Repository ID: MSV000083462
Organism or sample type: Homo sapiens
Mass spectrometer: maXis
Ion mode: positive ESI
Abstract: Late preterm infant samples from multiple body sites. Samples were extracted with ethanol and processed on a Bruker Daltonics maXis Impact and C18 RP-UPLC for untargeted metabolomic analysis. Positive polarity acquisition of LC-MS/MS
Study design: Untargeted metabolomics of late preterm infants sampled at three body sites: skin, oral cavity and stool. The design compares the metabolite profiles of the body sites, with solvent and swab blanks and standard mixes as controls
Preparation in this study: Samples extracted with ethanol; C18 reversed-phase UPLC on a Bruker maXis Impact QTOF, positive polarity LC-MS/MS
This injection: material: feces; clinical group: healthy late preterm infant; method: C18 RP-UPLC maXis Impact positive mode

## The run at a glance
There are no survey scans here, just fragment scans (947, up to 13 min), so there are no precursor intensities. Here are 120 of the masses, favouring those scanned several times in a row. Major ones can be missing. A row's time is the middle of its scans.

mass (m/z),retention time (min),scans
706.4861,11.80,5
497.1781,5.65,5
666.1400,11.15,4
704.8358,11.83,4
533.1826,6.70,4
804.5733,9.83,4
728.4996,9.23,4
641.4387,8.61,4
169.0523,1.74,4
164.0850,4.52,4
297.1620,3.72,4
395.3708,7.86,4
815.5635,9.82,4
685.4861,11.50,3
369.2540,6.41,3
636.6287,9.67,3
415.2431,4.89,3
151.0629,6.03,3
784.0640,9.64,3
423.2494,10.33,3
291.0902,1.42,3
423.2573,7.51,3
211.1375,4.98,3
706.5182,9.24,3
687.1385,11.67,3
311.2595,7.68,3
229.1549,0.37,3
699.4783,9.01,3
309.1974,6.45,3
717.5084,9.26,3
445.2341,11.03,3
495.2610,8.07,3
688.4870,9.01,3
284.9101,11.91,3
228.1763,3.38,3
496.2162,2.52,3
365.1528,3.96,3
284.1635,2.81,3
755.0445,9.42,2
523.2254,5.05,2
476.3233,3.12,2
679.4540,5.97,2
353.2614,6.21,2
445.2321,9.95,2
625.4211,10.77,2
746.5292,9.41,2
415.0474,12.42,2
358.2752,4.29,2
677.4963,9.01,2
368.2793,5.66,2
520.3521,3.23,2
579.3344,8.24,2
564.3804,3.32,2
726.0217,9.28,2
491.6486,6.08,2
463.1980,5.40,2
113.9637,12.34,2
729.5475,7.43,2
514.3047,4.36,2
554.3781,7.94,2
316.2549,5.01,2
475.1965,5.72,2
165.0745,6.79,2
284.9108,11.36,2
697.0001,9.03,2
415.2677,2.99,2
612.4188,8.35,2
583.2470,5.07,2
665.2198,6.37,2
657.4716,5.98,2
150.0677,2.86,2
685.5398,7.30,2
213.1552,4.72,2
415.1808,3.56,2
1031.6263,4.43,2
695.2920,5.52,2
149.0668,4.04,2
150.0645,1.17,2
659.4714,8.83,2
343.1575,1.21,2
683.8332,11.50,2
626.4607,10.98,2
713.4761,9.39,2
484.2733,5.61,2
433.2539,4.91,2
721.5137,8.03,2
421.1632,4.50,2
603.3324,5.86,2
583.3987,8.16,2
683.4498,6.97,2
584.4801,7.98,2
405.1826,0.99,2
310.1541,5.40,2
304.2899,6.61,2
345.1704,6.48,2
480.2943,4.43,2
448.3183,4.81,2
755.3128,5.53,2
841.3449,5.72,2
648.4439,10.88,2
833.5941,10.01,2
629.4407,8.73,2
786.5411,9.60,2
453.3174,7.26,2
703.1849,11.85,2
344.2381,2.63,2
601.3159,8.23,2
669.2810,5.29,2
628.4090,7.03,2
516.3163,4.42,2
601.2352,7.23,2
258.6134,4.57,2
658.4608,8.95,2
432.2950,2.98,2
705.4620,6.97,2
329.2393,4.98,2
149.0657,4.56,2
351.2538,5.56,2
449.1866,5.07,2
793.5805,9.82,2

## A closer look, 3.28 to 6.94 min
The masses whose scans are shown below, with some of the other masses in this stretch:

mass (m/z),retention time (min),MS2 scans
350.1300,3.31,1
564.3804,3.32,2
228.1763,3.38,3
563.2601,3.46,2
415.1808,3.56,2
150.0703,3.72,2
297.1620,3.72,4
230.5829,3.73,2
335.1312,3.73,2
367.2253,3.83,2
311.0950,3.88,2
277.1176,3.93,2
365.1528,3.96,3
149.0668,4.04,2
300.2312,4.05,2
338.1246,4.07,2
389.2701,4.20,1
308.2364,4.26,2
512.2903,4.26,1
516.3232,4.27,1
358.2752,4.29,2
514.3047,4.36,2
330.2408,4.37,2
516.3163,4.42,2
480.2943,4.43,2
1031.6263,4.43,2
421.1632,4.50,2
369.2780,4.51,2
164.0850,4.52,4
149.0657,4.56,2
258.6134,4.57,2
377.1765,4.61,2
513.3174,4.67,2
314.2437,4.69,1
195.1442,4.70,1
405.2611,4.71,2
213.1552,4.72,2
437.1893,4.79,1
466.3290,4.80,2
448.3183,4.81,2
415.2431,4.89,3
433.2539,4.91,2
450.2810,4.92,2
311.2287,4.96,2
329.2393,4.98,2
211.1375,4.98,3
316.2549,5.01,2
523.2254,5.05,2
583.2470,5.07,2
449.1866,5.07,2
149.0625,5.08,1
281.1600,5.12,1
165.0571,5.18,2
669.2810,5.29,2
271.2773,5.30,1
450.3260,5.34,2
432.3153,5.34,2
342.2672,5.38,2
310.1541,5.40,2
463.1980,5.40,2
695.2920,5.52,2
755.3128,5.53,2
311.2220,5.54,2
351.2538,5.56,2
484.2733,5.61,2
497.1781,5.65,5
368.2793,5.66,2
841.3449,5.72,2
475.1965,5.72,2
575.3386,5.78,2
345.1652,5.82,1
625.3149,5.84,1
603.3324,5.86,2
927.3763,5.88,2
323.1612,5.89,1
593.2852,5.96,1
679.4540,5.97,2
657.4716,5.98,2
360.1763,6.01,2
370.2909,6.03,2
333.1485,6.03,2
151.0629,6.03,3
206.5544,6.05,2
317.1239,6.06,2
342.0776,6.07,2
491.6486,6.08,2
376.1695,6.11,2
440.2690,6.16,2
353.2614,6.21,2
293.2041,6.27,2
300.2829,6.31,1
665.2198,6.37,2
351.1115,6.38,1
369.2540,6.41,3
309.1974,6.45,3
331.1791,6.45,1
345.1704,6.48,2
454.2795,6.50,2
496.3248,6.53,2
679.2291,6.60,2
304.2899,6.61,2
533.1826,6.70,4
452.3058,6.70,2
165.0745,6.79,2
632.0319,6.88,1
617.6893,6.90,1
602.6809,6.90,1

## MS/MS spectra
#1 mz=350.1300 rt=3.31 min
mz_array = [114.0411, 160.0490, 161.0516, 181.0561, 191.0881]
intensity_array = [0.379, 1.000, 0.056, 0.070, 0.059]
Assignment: Formula: undetermined. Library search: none.

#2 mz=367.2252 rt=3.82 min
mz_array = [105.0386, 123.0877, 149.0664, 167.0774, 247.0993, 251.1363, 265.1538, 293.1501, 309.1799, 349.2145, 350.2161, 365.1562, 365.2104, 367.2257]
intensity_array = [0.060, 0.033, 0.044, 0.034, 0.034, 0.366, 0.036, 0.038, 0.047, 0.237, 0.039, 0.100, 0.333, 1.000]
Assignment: Mass differences fit H2O to 349.2145. Formula: undetermined. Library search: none.

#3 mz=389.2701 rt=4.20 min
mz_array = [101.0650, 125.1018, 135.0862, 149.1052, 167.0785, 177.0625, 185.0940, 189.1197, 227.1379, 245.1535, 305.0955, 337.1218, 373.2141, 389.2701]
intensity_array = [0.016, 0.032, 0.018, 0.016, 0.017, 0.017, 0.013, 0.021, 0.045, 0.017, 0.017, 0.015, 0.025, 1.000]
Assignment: Ion formula C24H37O4+; adduct and structure open. This scan alone may not settle the call.

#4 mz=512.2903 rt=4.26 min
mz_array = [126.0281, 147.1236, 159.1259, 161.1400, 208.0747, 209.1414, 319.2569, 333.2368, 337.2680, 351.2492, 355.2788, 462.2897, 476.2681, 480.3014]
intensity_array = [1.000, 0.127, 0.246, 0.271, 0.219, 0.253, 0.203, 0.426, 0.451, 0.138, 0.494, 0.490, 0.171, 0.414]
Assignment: Mass differences fit 2 H2O to 476.2681. Fragments with one fitting formula: 161.1400 C6H17N4O+, 147.1236 C5H15N4O+. Formula: undetermined. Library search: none.

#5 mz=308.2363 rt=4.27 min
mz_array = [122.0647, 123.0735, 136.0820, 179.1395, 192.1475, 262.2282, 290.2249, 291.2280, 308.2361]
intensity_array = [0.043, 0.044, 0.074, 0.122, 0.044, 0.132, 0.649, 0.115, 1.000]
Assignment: Mass differences fit H2O to 290.2249. Ranked ion formulas (unconfirmed): C17H30N3O2+ 0.14. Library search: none.

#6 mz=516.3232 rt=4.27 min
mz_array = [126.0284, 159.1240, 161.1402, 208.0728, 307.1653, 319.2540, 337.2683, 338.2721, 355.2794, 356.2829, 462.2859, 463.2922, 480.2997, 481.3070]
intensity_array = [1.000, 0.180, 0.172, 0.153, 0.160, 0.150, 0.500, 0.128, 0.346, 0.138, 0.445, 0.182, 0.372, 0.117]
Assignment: Mass differences fit 2 H2O to 480.2997. Fragments with one fitting formula: 161.1402 C6H17N4O+. Formula: undetermined. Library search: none.

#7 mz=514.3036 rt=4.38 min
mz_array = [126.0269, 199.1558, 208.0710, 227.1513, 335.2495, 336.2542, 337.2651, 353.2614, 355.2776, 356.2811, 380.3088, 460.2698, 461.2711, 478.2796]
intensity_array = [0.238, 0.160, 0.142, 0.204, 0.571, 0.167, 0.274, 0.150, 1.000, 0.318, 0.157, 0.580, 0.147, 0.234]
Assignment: Mass differences fit 2 H2O to 478.2796, 3 H2O to 460.2698. Formula: undetermined. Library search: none.

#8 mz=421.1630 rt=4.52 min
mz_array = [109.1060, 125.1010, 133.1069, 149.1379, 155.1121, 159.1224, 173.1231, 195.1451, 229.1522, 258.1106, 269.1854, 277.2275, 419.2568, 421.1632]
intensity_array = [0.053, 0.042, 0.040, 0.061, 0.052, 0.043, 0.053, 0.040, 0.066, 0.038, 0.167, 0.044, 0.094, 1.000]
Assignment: Ion formula probably C23H26NaO6+. Another ion of the same compound would help confirm this.

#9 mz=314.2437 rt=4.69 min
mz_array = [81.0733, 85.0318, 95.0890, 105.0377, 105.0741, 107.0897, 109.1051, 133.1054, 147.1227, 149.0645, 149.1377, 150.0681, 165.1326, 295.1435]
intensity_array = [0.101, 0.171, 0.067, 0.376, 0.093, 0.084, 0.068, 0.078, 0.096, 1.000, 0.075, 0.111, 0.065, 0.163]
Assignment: Ion formula probably C18H33O4+. What was isolated is the M+1 isotope of that ion.

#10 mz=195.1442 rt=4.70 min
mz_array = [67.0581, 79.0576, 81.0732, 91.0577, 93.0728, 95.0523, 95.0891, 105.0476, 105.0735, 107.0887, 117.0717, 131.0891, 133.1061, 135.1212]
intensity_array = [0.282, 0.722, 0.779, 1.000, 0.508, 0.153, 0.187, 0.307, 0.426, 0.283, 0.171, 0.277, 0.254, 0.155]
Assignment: Formula: undetermined. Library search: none.

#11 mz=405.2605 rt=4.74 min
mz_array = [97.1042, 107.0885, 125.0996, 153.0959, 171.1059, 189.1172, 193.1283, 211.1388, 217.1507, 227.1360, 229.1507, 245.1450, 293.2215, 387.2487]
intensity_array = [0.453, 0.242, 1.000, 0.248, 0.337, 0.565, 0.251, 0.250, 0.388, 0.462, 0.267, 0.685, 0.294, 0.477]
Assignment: Mass differences fit H2O to 387.2487. Formula: undetermined. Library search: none.

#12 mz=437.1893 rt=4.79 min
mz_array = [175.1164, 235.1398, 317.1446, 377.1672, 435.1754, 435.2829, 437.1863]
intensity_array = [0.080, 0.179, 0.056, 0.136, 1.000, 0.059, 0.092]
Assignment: Mass differences fit C2H4O2 to 377.1672. Ranked ion formulas (unconfirmed): C25H29N2O3S+ 0.14. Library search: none.

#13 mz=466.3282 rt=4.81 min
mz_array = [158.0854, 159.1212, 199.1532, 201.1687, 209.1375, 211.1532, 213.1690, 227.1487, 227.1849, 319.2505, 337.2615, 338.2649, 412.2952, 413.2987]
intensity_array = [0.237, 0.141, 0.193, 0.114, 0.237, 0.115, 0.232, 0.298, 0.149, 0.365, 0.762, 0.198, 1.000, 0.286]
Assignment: Ion formula probably C23H49NO6P+. This spectrum alone may not be enough to confirm it.

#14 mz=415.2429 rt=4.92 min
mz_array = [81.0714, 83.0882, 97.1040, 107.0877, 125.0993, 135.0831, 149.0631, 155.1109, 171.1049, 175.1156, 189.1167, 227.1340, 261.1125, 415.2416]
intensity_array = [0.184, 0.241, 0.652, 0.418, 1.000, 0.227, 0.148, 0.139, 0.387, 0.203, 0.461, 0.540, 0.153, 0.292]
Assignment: Ion formula probably C23H36NaO5+. Another ion of the same compound would help confirm this. Some main peaks are unassigned, so the spectrum may be mixed.

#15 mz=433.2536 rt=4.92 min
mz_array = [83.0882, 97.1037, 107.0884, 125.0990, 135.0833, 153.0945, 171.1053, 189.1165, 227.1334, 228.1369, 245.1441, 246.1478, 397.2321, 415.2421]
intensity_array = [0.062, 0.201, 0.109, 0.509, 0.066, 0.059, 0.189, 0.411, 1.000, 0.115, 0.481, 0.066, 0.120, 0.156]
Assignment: Mass differences fit H2O to 415.2421, 2 H2O to 397.2321. Formula: undetermined. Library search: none.

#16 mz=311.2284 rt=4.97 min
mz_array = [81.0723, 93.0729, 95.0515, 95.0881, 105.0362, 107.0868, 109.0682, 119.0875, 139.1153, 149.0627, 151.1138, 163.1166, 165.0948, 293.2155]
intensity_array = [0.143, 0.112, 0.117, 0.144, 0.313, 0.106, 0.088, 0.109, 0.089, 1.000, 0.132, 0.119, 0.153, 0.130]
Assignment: Mass differences fit H2O to 293.2155. Fragments with one fitting formula: 107.0868 C8H11+. Formula: undetermined. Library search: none.

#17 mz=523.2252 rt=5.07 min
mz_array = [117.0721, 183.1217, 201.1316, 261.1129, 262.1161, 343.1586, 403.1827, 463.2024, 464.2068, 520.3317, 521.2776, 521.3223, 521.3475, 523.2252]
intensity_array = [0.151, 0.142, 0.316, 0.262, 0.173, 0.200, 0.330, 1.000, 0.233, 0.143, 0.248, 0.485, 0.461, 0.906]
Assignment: Mass differences fit C2H4O2 to 463.2024, C6H12O6 to 343.1586. Formula: undetermined. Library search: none.

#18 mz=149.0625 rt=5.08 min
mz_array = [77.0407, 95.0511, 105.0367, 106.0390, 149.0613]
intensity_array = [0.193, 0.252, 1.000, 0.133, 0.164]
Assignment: Fragments with one fitting formula: 95.0511 C6H7O+. Ranked ion formulas (unconfirmed): C6H13O2S+ 0.45. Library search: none.

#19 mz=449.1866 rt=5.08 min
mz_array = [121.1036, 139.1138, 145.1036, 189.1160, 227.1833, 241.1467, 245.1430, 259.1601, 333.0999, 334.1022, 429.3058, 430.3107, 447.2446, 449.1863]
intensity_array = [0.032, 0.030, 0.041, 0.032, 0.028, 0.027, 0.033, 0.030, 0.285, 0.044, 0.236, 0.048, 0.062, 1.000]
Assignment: Fragments with one fitting formula: 139.1138 C9H15O+. Formula: undetermined. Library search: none.

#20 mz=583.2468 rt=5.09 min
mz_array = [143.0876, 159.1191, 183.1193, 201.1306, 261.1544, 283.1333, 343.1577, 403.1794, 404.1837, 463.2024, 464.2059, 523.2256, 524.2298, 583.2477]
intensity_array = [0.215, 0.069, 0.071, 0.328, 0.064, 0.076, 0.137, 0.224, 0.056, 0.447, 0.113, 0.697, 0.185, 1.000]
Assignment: Mass differences fit C2H4O2 to 523.2256, C6H12O6 to 403.1794. Ranked ion formulas (unconfirmed): C26H39N4O9S+ 0.16. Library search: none.

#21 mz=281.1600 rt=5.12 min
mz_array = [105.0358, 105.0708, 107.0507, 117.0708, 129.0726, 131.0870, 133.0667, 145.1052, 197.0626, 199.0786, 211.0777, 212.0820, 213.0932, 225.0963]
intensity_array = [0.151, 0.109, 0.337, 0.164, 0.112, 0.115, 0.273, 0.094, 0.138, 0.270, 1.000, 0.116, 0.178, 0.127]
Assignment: Mass differences fit C4H8 to 225.0963. Ranked ion formulas (unconfirmed): C16H25O2S+ 0.21. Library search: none.

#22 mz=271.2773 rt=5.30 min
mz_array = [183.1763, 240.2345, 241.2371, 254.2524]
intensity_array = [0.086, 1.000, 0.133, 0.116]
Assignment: Tentatively putrescine-C12:0, CCCCCCCCCCCC(=O)NCCCCN or a related isomer (C16H34N2O, [M+H]+). (p = 0.52).
Peaks:
- 240.2345 C15H30NO+ (loss of CH5N)
- 183.1763 C12H23O+ (loss of C4H12N2)

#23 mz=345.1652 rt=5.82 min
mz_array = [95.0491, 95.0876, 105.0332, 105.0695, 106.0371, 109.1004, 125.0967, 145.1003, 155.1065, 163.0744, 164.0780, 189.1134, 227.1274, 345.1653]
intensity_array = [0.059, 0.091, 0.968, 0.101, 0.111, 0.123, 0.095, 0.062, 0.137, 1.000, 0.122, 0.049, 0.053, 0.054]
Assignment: Fragments with one fitting formula: 95.0876 C7H11+. Ranked ion formulas (unconfirmed): C15H25N2O7+ 0.23. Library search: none.

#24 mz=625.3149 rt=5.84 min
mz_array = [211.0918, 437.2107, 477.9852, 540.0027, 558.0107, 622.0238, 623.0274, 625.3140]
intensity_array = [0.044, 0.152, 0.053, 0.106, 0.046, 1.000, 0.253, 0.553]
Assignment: Ion formula probably C30H50NaO12+. This scan alone may not settle the call. Some main peaks are unassigned, so the spectrum may be mixed.

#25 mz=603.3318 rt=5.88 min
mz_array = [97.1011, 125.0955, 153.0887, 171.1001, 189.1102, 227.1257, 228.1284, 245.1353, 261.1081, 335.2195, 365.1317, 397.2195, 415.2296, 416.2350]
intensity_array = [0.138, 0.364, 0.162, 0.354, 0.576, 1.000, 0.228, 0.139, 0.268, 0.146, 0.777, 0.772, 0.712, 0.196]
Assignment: Ion formula probably C30H51O12+.
Peaks:
- 415.2296 C21H35O8+ (loss of C9H16O4)
- 397.2195 C21H33O7+
- 335.2195 C20H31O4+
- 245.1353 C19H17+
- 227.1257 C12H19O4+
- 171.1001 C9H15O3+
- 125.0955 C8H13O+
- 97.1011 C7H13+

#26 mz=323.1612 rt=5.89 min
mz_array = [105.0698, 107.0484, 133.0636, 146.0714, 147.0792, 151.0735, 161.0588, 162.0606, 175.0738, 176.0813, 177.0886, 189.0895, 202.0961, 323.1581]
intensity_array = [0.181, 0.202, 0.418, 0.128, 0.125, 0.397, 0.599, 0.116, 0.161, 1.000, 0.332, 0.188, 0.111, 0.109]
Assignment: Ion formula probably C21H23O3+. This scan alone may not settle the call. Some main peaks are unassigned, so the spectrum may be mixed.

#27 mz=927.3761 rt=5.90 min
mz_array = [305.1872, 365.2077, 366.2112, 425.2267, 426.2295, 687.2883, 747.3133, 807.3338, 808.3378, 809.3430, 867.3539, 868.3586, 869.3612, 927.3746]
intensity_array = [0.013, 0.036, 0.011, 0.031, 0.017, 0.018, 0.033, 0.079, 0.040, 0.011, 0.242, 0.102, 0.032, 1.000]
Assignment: Mass differences fit C2H4O2 to 867.3539, C6H12O6 to 747.3133. Formula: undetermined. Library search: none.

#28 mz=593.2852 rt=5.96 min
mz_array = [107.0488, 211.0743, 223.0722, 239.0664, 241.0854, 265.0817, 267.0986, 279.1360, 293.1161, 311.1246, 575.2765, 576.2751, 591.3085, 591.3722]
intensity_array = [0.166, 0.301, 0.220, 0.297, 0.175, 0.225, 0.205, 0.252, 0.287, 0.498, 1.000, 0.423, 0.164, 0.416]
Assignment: Ion formula probably C38H41O6+. This scan alone may not settle the call. Some main peaks are unassigned, so the spectrum may be mixed.

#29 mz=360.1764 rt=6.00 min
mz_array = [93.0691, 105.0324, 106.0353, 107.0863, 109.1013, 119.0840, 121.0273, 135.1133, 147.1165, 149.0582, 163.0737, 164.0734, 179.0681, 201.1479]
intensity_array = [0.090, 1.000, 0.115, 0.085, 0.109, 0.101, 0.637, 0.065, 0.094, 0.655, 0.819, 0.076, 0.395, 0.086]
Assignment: Ion formula C20H26NO5+; adduct and structure open. This scan alone may not settle the call. (p = 0.90).
Peaks:
- 201.1479 C11H21O3+ (loss of C9H5NO2)
- 149.0582 C9H9O2+
- 147.1165 C11H15+
- 121.0273 C7H5O2+
- 119.0840 C9H11+
- 109.1013 C8H13+
- 107.0863 C8H11+
- 105.0324 C7H5O+
- 93.0691 C7H9+

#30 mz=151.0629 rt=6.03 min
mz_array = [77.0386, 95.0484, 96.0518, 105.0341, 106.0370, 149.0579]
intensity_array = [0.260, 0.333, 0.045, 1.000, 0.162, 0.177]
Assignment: Likely formula C6H6N4O ([M+H]+, ion C6H7N4O+). This scan alone may not settle the call. (p = 0.82)

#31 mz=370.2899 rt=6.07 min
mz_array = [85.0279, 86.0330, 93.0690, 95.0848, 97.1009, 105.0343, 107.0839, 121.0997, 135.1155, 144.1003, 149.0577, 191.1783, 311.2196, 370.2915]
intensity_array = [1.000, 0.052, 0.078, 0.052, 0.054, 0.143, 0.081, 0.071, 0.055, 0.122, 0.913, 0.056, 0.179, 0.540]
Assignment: Mass differences fit C3H9N to 311.2196. Fragments with one fitting formula: 97.1009 C7H13+. Formula: undetermined. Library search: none.

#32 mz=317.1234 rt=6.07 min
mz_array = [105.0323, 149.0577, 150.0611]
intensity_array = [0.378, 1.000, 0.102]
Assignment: Ion formula probably C14H21O8+. This spectrum alone may not be enough to confirm it. Some main peaks are unassigned, so the spectrum may be mixed.

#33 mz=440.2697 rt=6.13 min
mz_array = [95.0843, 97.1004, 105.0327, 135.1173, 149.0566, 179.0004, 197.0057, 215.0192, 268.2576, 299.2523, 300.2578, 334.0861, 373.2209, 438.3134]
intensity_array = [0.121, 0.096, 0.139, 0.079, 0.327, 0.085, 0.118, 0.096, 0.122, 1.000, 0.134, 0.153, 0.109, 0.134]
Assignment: Mass differences fit C2H8NO4P to 299.2523. Fragments with one fitting formula: 97.1004 C7H13+. Formula: undetermined. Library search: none.

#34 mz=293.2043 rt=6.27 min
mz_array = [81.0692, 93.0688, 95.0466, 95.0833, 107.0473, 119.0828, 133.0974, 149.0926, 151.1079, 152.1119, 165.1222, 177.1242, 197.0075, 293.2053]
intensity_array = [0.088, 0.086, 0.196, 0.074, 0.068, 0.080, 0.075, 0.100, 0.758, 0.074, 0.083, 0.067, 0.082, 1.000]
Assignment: Fragments with one fitting formula: 165.1222 C6H17N2O3+. Ranked ion formulas (unconfirmed): C13H29N2O5+ 0.09. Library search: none.

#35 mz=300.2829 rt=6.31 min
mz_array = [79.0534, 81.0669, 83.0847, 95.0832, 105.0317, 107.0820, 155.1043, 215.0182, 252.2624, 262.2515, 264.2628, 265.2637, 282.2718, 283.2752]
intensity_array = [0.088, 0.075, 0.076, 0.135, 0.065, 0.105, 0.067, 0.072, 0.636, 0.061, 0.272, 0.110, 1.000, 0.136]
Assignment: Mass differences fit H2O to 282.2718, 2 H2O to 264.2628. Fragments with one fitting formula: 83.0847 C6H11+. Formula: undetermined. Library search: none.

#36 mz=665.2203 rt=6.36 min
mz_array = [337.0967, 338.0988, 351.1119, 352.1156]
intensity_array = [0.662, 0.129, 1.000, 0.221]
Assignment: Ranked ion formulas (unconfirmed): C35H37O13+ 0.16. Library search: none.

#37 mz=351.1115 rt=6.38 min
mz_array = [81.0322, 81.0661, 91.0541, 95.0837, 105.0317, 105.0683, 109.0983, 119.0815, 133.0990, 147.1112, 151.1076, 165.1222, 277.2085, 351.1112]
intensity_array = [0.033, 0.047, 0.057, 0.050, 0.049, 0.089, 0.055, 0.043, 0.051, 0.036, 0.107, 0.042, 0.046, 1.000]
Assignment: Fragments with one fitting formula: 165.1222 C6H17N2O3+, 147.1112 C6H15N2O2+. Formula: undetermined. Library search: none.

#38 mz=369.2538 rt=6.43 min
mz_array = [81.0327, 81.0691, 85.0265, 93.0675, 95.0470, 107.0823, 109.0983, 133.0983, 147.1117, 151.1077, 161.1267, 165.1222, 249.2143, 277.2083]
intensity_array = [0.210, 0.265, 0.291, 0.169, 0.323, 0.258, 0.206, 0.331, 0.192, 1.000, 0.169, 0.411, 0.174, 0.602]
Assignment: Fragments with one fitting formula: 165.1222 C6H17N2O3+, 147.1117 C6H15N2O2+. Formula: undetermined. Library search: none.

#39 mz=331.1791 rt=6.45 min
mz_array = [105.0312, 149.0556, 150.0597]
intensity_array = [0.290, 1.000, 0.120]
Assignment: Ranked ion formulas (unconfirmed): C15H28N2O4P+ 0.28. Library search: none.

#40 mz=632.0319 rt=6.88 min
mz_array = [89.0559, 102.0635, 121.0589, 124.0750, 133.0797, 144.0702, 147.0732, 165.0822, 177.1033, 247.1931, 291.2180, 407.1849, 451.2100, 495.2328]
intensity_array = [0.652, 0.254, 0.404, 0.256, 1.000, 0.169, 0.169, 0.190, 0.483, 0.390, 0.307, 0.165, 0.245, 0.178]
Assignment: Formula: undetermined. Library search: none.

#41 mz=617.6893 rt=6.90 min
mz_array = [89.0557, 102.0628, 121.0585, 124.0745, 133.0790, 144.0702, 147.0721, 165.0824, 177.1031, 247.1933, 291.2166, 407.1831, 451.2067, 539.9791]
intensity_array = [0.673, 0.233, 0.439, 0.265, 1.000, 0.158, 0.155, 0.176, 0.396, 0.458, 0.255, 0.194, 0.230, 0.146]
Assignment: Formula: undetermined. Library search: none.

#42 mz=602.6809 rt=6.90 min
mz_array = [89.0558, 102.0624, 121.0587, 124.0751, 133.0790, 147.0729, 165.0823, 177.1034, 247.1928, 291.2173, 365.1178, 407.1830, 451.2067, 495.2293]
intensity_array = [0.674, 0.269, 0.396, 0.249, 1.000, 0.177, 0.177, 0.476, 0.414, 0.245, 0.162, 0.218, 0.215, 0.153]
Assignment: Formula: undetermined. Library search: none.

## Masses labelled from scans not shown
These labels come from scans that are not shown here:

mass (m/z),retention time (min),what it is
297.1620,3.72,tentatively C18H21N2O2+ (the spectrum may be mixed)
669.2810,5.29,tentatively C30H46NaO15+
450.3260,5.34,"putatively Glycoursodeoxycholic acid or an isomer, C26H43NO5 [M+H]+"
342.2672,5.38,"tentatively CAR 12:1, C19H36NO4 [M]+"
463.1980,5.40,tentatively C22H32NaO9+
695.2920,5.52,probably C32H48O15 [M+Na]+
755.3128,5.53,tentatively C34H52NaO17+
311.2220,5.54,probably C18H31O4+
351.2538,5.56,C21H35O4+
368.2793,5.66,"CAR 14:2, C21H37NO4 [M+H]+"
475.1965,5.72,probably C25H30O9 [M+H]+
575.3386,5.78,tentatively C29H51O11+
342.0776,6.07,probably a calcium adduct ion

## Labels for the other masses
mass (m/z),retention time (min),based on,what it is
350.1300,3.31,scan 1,unassigned
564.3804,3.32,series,"likely an ethoxylated polymer, one of a series 44.026 Da apart in neutral mass"
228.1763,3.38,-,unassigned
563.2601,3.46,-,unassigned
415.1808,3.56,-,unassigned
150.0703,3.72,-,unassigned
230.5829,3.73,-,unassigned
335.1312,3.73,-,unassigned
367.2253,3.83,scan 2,unassigned
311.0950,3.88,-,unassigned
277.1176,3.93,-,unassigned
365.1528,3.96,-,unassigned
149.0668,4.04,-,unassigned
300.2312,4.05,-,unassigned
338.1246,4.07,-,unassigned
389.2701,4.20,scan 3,probably C24H37O4+
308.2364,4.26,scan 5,unassigned
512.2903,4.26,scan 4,unassigned
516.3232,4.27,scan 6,unassigned
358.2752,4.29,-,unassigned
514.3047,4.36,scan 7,unassigned
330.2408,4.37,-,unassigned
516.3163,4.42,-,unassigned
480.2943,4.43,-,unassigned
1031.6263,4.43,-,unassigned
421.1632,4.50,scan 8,tentatively C23H26NaO6+
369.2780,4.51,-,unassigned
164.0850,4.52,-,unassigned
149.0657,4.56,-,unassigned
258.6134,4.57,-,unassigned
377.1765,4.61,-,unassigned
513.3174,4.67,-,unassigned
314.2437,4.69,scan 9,perhaps an isotope peak of C18H33O4+
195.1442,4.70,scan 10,unassigned
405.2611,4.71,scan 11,unassigned
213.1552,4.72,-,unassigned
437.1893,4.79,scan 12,unassigned
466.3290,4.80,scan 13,tentatively C23H49NO6P+
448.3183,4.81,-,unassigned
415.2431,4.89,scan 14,tentatively C23H36NaO5+ (the spectrum may be mixed)
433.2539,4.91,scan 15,unassigned
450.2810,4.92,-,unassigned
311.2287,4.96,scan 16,unassigned
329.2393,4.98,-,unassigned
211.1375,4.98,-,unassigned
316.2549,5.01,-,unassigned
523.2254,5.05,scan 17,unassigned
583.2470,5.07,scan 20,unassigned
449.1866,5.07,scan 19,unassigned
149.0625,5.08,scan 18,unassigned
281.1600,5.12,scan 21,unassigned
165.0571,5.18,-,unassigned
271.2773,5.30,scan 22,"tentatively putrescine-C12:0 or an isomer, C16H34N2O [M+H]+"
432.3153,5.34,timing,probably [M+H-H2O]+ of the molecule that gives 450.3260 (putatively Glycoursodeoxycholic acid or an isomer)
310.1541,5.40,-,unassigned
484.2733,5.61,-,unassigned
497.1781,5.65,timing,probably [M+Na]+ of the molecule that gives 475.1965 (C25H30O9)
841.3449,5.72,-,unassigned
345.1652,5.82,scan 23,unassigned
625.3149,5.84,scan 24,tentatively C30H50NaO12+ (the spectrum may be mixed)
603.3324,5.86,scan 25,tentatively C30H51O12+
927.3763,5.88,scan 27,unassigned
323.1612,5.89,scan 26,tentatively C21H23O3+ (the spectrum may be mixed)
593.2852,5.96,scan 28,tentatively C38H41O6+ (the spectrum may be mixed)
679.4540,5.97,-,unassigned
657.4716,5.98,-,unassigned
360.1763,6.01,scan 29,probably C20H26NO5+
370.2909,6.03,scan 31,unassigned
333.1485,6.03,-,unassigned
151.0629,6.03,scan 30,probably C6H6N4O [M+H]+
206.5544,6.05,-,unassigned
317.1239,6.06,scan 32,tentatively C14H21O8+ (the spectrum may be mixed)
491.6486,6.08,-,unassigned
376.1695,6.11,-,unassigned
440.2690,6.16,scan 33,unassigned
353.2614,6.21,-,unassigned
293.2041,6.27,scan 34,unassigned
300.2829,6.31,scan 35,unassigned
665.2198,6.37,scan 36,unassigned
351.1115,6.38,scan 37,unassigned
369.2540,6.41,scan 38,unassigned
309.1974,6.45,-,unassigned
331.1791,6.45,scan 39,unassigned
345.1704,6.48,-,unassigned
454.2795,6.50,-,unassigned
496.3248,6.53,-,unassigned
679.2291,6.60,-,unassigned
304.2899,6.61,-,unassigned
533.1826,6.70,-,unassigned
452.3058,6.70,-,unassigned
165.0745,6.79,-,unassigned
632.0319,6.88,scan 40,unassigned
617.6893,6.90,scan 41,unassigned
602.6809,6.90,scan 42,unassigned

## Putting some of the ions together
- At 5.34 min, 2 masses probably come from one molecule, putatively Glycoursodeoxycholic acid or an isomer (C26H43NO5): 450.3260 [M+H]+ and 432.3153 [M+H-H2O]+.
- At 5.72 min, 2 masses probably come from one molecule, C25H30O9: 475.1965 [M+H]+ and 497.1781 [M+Na]+.